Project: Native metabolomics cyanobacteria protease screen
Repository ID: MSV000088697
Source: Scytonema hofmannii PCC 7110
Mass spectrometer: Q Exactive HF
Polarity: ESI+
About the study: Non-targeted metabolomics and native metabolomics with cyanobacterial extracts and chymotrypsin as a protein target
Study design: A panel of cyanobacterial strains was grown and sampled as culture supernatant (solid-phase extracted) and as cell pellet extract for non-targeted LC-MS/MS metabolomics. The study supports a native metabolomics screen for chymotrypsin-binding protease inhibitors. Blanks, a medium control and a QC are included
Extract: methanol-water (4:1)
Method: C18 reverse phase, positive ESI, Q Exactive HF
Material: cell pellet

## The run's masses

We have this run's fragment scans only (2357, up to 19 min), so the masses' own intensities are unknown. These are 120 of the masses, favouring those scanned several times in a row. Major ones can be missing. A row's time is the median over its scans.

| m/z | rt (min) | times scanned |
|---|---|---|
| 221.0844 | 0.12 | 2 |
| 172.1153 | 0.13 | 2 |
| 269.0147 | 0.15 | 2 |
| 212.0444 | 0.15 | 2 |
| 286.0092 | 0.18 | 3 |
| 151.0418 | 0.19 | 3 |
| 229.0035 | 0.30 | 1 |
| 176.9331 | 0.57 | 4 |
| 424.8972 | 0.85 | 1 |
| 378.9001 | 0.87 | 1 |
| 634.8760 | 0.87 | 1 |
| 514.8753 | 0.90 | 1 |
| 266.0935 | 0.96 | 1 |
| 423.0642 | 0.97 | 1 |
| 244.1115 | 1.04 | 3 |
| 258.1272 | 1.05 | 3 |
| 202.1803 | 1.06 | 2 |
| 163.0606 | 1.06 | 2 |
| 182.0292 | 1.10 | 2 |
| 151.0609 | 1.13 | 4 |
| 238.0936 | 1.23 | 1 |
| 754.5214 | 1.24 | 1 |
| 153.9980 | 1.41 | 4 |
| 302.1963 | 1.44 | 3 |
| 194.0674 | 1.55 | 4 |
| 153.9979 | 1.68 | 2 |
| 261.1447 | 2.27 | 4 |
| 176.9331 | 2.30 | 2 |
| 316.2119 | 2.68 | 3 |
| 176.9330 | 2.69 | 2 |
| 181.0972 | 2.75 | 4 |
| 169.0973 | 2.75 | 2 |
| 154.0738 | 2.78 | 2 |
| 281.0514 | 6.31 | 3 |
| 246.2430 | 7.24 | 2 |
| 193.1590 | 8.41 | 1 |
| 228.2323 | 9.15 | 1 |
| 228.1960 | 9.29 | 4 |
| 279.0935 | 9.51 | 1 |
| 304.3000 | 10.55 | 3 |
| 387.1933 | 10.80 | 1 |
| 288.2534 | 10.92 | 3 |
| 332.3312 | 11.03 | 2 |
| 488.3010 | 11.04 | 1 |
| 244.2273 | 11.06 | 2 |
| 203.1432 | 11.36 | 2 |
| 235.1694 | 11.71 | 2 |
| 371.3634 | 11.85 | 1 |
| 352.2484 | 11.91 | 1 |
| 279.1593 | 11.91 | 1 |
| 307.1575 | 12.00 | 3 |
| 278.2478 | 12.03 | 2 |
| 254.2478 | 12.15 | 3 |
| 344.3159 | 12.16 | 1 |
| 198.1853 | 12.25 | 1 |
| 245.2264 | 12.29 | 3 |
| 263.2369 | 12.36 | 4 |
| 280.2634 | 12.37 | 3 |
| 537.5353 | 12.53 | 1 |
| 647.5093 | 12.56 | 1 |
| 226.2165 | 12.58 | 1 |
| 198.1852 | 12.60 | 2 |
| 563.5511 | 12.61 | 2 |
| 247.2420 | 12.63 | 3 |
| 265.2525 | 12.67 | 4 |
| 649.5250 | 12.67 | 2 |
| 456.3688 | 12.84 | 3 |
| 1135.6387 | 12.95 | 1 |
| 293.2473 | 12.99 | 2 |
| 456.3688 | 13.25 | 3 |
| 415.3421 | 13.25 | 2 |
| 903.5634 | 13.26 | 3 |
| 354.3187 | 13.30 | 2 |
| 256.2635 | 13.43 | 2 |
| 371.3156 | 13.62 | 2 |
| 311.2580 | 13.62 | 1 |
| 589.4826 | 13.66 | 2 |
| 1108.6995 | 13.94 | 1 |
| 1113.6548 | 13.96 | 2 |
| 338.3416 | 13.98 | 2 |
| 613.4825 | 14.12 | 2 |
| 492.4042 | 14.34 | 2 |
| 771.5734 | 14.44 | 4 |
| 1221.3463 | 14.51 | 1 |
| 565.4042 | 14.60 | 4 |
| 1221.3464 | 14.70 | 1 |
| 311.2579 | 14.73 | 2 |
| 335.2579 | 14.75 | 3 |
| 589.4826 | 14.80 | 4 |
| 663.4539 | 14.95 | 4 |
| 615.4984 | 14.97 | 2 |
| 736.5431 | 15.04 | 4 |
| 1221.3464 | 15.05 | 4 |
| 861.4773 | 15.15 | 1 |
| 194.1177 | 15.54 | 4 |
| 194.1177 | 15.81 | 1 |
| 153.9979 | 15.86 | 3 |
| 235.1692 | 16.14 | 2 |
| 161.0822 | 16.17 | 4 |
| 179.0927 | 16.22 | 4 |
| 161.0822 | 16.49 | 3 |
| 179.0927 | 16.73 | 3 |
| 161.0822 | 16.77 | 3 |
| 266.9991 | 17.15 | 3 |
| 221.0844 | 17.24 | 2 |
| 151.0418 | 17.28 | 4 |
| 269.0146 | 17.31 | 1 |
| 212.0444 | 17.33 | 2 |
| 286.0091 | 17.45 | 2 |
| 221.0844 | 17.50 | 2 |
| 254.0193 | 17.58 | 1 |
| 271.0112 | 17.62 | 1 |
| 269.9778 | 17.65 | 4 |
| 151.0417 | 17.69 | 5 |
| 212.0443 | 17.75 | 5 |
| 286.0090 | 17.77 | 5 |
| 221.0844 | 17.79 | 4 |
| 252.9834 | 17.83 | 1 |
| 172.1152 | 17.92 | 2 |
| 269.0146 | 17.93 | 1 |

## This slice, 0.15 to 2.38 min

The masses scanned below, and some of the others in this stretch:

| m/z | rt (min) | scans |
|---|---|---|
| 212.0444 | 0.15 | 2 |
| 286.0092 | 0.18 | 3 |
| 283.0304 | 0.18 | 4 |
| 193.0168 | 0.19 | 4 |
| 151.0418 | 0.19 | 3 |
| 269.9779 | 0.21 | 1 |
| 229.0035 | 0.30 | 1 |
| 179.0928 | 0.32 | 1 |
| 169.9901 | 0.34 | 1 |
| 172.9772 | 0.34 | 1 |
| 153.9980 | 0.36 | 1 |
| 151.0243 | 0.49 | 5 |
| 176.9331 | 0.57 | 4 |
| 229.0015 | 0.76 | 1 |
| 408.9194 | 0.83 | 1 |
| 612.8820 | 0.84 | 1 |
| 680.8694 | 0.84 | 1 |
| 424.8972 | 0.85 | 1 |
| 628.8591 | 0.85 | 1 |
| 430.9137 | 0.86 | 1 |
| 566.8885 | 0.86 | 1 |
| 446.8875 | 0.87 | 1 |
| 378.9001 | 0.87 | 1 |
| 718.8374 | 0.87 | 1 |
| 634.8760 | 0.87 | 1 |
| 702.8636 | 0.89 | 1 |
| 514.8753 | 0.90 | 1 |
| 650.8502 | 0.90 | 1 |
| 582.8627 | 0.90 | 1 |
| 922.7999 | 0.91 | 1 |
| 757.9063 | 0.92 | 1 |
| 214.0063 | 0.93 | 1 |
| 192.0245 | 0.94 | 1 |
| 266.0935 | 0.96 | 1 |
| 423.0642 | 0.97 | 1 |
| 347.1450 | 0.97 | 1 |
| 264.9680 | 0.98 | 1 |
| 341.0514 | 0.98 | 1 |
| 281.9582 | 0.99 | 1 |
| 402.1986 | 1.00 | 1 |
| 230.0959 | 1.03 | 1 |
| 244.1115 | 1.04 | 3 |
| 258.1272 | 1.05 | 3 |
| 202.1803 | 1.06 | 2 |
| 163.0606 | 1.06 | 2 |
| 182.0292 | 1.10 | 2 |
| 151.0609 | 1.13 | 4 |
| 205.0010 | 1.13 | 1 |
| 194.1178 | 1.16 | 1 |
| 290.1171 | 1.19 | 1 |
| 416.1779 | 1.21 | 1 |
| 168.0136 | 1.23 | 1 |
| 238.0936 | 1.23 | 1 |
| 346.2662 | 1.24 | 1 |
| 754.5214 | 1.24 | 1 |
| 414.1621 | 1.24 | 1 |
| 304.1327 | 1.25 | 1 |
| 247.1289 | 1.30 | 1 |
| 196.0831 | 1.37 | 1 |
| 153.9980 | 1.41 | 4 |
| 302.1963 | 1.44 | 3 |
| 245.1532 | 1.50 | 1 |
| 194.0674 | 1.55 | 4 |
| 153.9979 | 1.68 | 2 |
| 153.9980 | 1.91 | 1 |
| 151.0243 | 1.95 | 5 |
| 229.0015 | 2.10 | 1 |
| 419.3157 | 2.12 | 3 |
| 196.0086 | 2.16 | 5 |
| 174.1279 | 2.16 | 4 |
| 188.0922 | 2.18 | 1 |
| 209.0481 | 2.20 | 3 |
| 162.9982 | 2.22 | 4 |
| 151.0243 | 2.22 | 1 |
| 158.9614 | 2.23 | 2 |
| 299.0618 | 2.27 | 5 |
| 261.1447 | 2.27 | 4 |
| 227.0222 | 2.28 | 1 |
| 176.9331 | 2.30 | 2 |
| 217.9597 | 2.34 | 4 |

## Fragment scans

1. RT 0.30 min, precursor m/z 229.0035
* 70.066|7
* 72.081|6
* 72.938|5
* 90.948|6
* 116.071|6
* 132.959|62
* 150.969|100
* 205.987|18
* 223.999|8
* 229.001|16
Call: Likely inorganic or metal-containing ion. (p = 0.80)

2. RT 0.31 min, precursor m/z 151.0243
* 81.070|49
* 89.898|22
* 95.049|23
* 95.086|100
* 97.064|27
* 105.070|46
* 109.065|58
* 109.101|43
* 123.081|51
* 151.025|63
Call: No formula scored well. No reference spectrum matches.

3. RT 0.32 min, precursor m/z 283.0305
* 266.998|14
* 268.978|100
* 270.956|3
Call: Likely inorganic or metal-containing ion. (p = 0.80)

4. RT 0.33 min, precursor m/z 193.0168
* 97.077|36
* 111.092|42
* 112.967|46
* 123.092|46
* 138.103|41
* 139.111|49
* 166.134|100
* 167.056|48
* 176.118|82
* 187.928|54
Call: Likely siloxane background ion. This scan alone may not settle the call. (p = 0.93)

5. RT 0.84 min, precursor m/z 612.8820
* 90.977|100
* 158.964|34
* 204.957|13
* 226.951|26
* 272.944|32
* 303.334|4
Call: Likely inorganic or metal-containing ion. (p = 0.80)

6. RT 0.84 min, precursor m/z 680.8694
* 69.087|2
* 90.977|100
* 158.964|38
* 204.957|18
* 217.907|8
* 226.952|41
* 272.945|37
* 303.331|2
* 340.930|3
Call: Likely inorganic or metal-containing ion. (p = 0.80)

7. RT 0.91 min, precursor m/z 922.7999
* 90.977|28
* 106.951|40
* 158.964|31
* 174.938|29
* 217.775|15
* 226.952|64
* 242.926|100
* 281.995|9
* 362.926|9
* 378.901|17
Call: Likely salt cluster ion: C13H9O22F6Na11K+. (p = 0.90)

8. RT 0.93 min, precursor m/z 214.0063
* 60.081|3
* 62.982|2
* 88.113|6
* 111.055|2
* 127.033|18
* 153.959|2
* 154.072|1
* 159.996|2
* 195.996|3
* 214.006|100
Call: Losses from the precursor: H2O to 195.996. No formula scored well. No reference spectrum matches.

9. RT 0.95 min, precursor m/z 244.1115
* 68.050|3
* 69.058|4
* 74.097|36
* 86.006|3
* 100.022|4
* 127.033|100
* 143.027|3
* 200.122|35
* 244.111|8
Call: Level 3: related to the [M]+ ion of Ergothioneine, C[N+](C)(C)C(Cc1c[nH]c(=S)[nH]1)C(=O)O, with +CH2 (+14.0157 Da). 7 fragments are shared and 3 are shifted. That gives C10H18N3O2S+. Suggests one more CH2 (methylated form or homolog). Treat the relationship as a lead only.
Assigned peaks: 244.111 = precursor; 200.122 = C9H18N3S+ loss of CO2; 143.027 = C5H7N2OS+; 127.033 = C5H7N2S+; 100.022 = C4H6NS+; 86.006 = C3H4NS+; 74.097 = C4H12N+; 68.050 = C4H6N+

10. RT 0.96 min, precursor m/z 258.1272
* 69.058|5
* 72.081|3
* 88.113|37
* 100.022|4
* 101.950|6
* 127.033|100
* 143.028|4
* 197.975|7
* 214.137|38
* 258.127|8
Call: Level 3: related to the [M]+ ion of Ergothioneine, C[N+](C)(C)C(Cc1c[nH]c(=S)[nH]1)C(=O)O, with +C2H4 (+28.0313 Da). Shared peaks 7, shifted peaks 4. That gives C11H20N3O2S+. The formula is firmer than the structure.
Assigned peaks: 258.127 = precursor; 214.137 = C10H20N3S+ loss of CO2; 143.028 = C5H7N2OS+; 127.033 = C5H7N2S+; 100.022 = C4H6NS+; 88.113 = C5H14N+; 72.081 = C4H10N+

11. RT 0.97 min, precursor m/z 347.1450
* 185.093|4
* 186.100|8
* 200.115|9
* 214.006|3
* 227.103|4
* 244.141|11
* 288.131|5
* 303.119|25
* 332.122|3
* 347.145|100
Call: [M+H]+ of C14H22N2O8, probably Porphyra-334, COC1=C(NC(C(=O)O)C(C)O)CC(O)(CO)CC1=NCC(=O)O. (p = 0.76). Class: Carboxylic acids and derivatives.
Assigned peaks: 347.145 = precursor; 332.122 = C13H20N2O8+•; 303.119 = C12H19N2O7+ loss of C2H4O; 288.131 = C12H20N2O6+•; 227.103 = C10H15N2O4+; 185.093 = C8H13N2O3+
Chance of each structure for C14H22N2O8 [M+H]+: 0.76 Porphyra-334, COC1=C(NC(C(=O)O)C(C)O)CC(O)(CO)CC1=NCC(=O)O; 0.24 something else

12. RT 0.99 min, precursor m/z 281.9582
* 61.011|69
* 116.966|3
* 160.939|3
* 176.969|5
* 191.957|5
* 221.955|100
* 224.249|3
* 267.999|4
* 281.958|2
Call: Ranked ion formulas (unconfirmed): C11H9BrNOS+ 0.71. Top candidate: [M+H]+ of C11H8BrNOS. If C11H9BrNOS+: assigned product ions: 221.955 C9H5BrNO+, 61.011 C2H5S+. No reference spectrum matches.

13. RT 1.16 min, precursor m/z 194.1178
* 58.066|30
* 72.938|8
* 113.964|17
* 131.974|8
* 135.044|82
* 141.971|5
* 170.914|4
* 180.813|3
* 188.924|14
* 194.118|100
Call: Tentatively (4-carboxyphenyl)methyl-trimethylazanium, C[N+](C)(C)Cc1ccc(C(=O)O)cc1 (C11H16NO2, [M]+). (p = 0.64).
Assigned peaks: 194.118 = precursor; 135.044 = C8H7O2+ loss of C3H9N; 58.066 = C3H8N+
Chance of each structure for C11H16NO2 [M]+: 0.64 (4-carboxyphenyl)methyl-trimethylazanium, C[N+](C)(C)Cc1ccc(C(=O)O)cc1; 0.03 (3-carboxyphenyl)methyl-trimethylazanium, C[N+](C)(C)Cc1cccc(C(=O)O)c1; 0.33 something else

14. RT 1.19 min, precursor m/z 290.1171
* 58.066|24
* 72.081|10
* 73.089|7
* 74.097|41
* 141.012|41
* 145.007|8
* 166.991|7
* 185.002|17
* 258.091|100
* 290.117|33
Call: Losses from the precursor: CH4O to 258.091. Ranked ion formulas (unconfirmed): C11H20N3O4S+ 0.87. Top candidate: [M+H]+ of C11H19N3O4S. If C11H20N3O4S+: peaks explained: 258.091 C10H16N3O3S+, 145.007 C4H5N2O2S+, 141.012 C5H5N2OS+, 74.097 C4H12N+, 72.081 C4H10N+, 58.066 C3H8N+. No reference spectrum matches.

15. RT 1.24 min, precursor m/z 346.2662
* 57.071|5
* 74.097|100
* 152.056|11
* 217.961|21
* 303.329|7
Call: Small ions: 74.097 C4H12N+, 57.071 C4H9+. No formula scored well. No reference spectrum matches.

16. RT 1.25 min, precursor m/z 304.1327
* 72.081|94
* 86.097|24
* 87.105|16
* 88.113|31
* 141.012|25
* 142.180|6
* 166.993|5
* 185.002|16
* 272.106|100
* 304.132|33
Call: Losses from the precursor: CH4O to 272.106. Ranked ion formulas (unconfirmed): C12H22N3O4S+ 0.82. Top candidate: [M+H]+ of C12H21N3O4S. If C12H22N3O4S+: assigned ions: 272.106 C11H18N3O3S+, 141.012 C5H5N2OS+, 88.113 C5H14N+, 86.097 C5H12N+, 72.081 C4H10N+. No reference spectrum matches.

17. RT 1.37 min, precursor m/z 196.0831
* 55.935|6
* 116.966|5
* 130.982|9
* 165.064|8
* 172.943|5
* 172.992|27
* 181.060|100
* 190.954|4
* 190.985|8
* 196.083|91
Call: Ion C7H10N5O2+, likely [M+H]+ of C7H9N5O2; structure open. This scan alone may not settle the call. (p = 0.74).
Assigned peaks: 196.083 = precursor; 181.060 = C6H7N5O2+•

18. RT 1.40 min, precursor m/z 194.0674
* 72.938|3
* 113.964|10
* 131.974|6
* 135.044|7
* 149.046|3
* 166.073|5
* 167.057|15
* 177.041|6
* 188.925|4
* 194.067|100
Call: Tentatively 6-(hydroxymethyl)-2-imino-1H-pteridin-4-ol, N=c1nc(O)c2nc(CO)cnc2[nH]1 (C7H7N5O2, [M+H]+).

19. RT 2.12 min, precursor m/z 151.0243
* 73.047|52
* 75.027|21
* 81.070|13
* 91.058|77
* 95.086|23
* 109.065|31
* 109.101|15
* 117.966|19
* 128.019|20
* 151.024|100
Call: No formula scored well. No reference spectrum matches.

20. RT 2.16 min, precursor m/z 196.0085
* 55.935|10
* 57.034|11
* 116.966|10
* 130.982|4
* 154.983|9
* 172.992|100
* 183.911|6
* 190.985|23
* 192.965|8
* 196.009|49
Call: Likely inorganic or metal-containing ion. (p = 0.80)

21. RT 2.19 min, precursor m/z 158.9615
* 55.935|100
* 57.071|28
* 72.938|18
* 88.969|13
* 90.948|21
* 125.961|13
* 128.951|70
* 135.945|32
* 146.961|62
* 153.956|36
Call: Likely salt cluster ion. (p = 0.80)

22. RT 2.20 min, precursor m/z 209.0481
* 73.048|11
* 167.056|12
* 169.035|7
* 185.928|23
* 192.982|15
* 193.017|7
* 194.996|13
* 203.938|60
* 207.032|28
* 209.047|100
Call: Likely inorganic or metal-containing ion. This scan alone may not settle the call. (p = 0.78)

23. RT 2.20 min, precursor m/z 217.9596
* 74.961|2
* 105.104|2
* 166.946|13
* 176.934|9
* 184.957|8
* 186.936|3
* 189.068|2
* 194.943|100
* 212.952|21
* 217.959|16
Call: Likely inorganic or metal-containing ion. (p = 0.80)

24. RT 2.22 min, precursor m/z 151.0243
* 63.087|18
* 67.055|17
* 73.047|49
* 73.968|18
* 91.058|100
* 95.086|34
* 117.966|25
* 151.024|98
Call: No formula scored well. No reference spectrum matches.

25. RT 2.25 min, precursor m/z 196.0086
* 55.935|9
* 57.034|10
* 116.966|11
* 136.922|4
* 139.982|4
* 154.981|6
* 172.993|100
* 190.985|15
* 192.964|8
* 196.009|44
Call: Likely inorganic or metal-containing ion. (p = 0.80)

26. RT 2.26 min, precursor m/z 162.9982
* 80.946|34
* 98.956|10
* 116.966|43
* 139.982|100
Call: Likely inorganic or metal-containing ion. (p = 0.80)

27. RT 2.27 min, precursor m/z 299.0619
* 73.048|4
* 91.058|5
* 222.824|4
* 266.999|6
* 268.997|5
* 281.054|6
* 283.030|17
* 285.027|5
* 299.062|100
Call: Likely metal adduct ion. (p = 0.52)

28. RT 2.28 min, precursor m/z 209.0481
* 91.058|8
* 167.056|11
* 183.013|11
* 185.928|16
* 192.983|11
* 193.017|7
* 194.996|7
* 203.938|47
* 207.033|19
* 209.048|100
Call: Likely inorganic or metal-containing ion. This scan alone may not settle the call. (p = 0.78)

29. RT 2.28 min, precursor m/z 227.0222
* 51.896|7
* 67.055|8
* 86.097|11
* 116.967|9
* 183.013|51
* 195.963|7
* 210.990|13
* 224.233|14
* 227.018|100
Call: Likely inorganic or metal-containing ion. This scan alone may not settle the call. (p = 0.78)

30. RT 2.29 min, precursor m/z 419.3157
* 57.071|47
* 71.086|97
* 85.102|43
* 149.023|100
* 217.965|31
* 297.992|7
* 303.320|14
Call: Ranked ion formulas (unconfirmed): C26H43O4+ 0.89. Top candidate: [M+H]+ of C26H42O4. If C26H43O4+: fragment formulas: 149.023 C8H5O3+, 85.102 C6H13+, 71.086 C5H11+, 57.071 C4H9+. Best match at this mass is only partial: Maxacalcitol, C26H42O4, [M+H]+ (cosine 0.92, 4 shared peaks).

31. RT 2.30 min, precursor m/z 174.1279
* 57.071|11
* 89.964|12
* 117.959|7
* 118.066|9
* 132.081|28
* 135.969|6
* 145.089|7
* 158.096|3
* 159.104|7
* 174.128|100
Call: Tentatively 2,2,4-Trimethyl-1,2-dihydroquinoline, CC1=CC(C)(C)Nc2ccccc21 (C12H15N, [M+H]+). (p = 0.64).
Assigned peaks: 174.128 = precursor; 159.104 = C11H13N+•; 158.096 = C11H12N+ loss of CH4; 145.089 = C10H11N+•; 132.081 = C9H10N+ loss of C3H6; 118.066 = C8H8N+ loss of C4H8; 57.071 = C4H9+
Chance of each structure for C12H15N [M+H]+: 0.64 2,2,4-Trimethyl-1,2-dihydroquinoline, CC1=CC(C)(C)Nc2ccccc21; 0.06 3-tert-butyl-1H-indole, CC(C)(C)c1c[nH]c2ccccc12; 0.04 2-tert-butyl-3H-indole, CC(C)(C)C1=Nc2ccccc2C1; 0.26 something else

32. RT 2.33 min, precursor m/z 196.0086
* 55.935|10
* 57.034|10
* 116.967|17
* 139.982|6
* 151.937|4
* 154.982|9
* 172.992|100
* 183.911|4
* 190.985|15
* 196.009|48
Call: Likely inorganic or metal-containing ion. (p = 0.80)

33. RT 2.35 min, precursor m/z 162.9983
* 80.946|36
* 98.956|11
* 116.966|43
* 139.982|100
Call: Likely inorganic or metal-containing ion. (p = 0.80)

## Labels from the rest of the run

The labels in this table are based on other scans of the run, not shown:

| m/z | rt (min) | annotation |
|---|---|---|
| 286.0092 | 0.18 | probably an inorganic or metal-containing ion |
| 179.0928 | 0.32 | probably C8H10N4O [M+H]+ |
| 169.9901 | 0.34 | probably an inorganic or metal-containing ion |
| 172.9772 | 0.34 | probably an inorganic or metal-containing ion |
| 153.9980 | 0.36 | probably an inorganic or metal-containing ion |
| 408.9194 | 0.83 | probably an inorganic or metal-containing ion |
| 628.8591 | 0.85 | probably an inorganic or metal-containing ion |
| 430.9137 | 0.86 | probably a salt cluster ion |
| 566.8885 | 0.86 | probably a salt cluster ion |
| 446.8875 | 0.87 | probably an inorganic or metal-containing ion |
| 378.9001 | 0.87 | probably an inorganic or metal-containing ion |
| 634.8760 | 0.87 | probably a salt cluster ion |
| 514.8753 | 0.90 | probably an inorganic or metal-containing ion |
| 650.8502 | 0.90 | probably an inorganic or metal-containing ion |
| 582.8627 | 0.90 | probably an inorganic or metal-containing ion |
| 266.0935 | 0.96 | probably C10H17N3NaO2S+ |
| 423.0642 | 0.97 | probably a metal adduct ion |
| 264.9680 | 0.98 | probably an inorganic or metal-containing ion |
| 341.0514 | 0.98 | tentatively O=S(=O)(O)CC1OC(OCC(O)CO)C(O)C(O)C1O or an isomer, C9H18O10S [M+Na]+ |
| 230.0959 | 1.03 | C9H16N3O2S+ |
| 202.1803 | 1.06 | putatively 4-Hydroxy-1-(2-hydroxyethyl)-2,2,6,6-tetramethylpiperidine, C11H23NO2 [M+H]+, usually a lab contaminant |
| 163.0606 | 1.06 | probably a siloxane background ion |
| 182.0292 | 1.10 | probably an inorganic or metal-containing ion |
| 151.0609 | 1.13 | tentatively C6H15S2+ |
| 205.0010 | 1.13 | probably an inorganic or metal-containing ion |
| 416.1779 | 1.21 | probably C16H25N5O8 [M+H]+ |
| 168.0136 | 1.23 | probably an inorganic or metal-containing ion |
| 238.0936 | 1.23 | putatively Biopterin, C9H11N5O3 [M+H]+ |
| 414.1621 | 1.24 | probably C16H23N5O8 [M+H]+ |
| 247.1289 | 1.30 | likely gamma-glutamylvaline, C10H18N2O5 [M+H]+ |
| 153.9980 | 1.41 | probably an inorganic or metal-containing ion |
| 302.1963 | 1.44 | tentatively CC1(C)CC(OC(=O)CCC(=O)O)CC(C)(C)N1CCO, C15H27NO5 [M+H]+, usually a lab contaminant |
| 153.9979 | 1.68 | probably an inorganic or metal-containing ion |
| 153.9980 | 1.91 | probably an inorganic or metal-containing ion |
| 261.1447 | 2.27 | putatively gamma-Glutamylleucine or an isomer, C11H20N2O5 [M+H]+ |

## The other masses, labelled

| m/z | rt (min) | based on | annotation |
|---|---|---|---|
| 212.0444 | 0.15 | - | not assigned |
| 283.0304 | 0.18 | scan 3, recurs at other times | probably an inorganic or metal-containing ion (perhaps background, or a peak's tail) |
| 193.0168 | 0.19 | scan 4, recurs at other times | probably a siloxane background ion (perhaps background, or a peak's tail) |
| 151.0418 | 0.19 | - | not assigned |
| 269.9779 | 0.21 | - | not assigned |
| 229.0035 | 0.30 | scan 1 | probably an inorganic or metal-containing ion |
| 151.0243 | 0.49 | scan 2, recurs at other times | not assigned (perhaps background, or a peak's tail) |
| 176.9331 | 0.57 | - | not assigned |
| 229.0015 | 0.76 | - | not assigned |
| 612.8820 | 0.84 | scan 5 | probably an inorganic or metal-containing ion |
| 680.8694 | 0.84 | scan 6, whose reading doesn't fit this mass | not assigned |
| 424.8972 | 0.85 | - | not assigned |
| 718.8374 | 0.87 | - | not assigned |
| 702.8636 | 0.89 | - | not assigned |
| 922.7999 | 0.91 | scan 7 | probably a salt cluster ion |
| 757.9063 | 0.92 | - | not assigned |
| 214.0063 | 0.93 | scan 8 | not assigned |
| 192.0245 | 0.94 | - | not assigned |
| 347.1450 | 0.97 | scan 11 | likely Porphyra-334, C14H22N2O8 [M+H]+ |
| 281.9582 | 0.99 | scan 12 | not assigned |
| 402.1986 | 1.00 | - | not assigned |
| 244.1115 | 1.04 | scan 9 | C10H18N3O2S+ |
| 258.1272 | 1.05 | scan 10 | C11H20N3O2S+ |
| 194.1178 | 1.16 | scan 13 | tentatively (4-carboxyphenyl)methyl-trimethylazanium, C11H16NO2 [M]+, usually a lab contaminant |
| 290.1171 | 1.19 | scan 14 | not assigned |
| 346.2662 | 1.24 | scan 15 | not assigned |
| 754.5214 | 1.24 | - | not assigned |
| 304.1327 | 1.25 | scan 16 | not assigned |
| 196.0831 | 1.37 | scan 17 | probably C7H9N5O2 [M+H]+ |
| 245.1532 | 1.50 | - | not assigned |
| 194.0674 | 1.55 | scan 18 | tentatively 6-(hydroxymethyl)-2-imino-1H-pteridin-4-ol, C7H7N5O2 [M+H]+ |
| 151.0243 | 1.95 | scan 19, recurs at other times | not assigned (perhaps background, or a peak's tail) |
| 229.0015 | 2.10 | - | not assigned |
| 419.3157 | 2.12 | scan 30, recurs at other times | not assigned (perhaps background, or a peak's tail) |
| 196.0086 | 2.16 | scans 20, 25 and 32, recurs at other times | probably an inorganic or metal-containing ion (perhaps background, or a peak's tail) |
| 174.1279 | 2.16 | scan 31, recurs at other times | tentatively 2,2,4-Trimethyl-1,2-dihydroquinoline, C12H15N [M+H]+, usually a lab contaminant (perhaps background, or a peak's tail) |
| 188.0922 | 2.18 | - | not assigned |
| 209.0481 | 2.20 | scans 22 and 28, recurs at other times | probably an inorganic or metal-containing ion (perhaps background, or a peak's tail) |
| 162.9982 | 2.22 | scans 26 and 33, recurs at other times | probably an inorganic or metal-containing ion (perhaps background, or a peak's tail) |
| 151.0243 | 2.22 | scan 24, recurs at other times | not assigned (perhaps background, or a peak's tail) |
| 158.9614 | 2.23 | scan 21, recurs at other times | probably a salt cluster ion (perhaps background, or a peak's tail) |
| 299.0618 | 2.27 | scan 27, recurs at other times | probably a metal adduct ion (perhaps background, or a peak's tail) |
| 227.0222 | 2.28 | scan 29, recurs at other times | probably an inorganic or metal-containing ion (perhaps background, or a peak's tail) |
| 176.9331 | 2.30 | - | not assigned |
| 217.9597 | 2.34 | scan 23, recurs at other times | probably an inorganic or metal-containing ion (perhaps background, or a peak's tail) |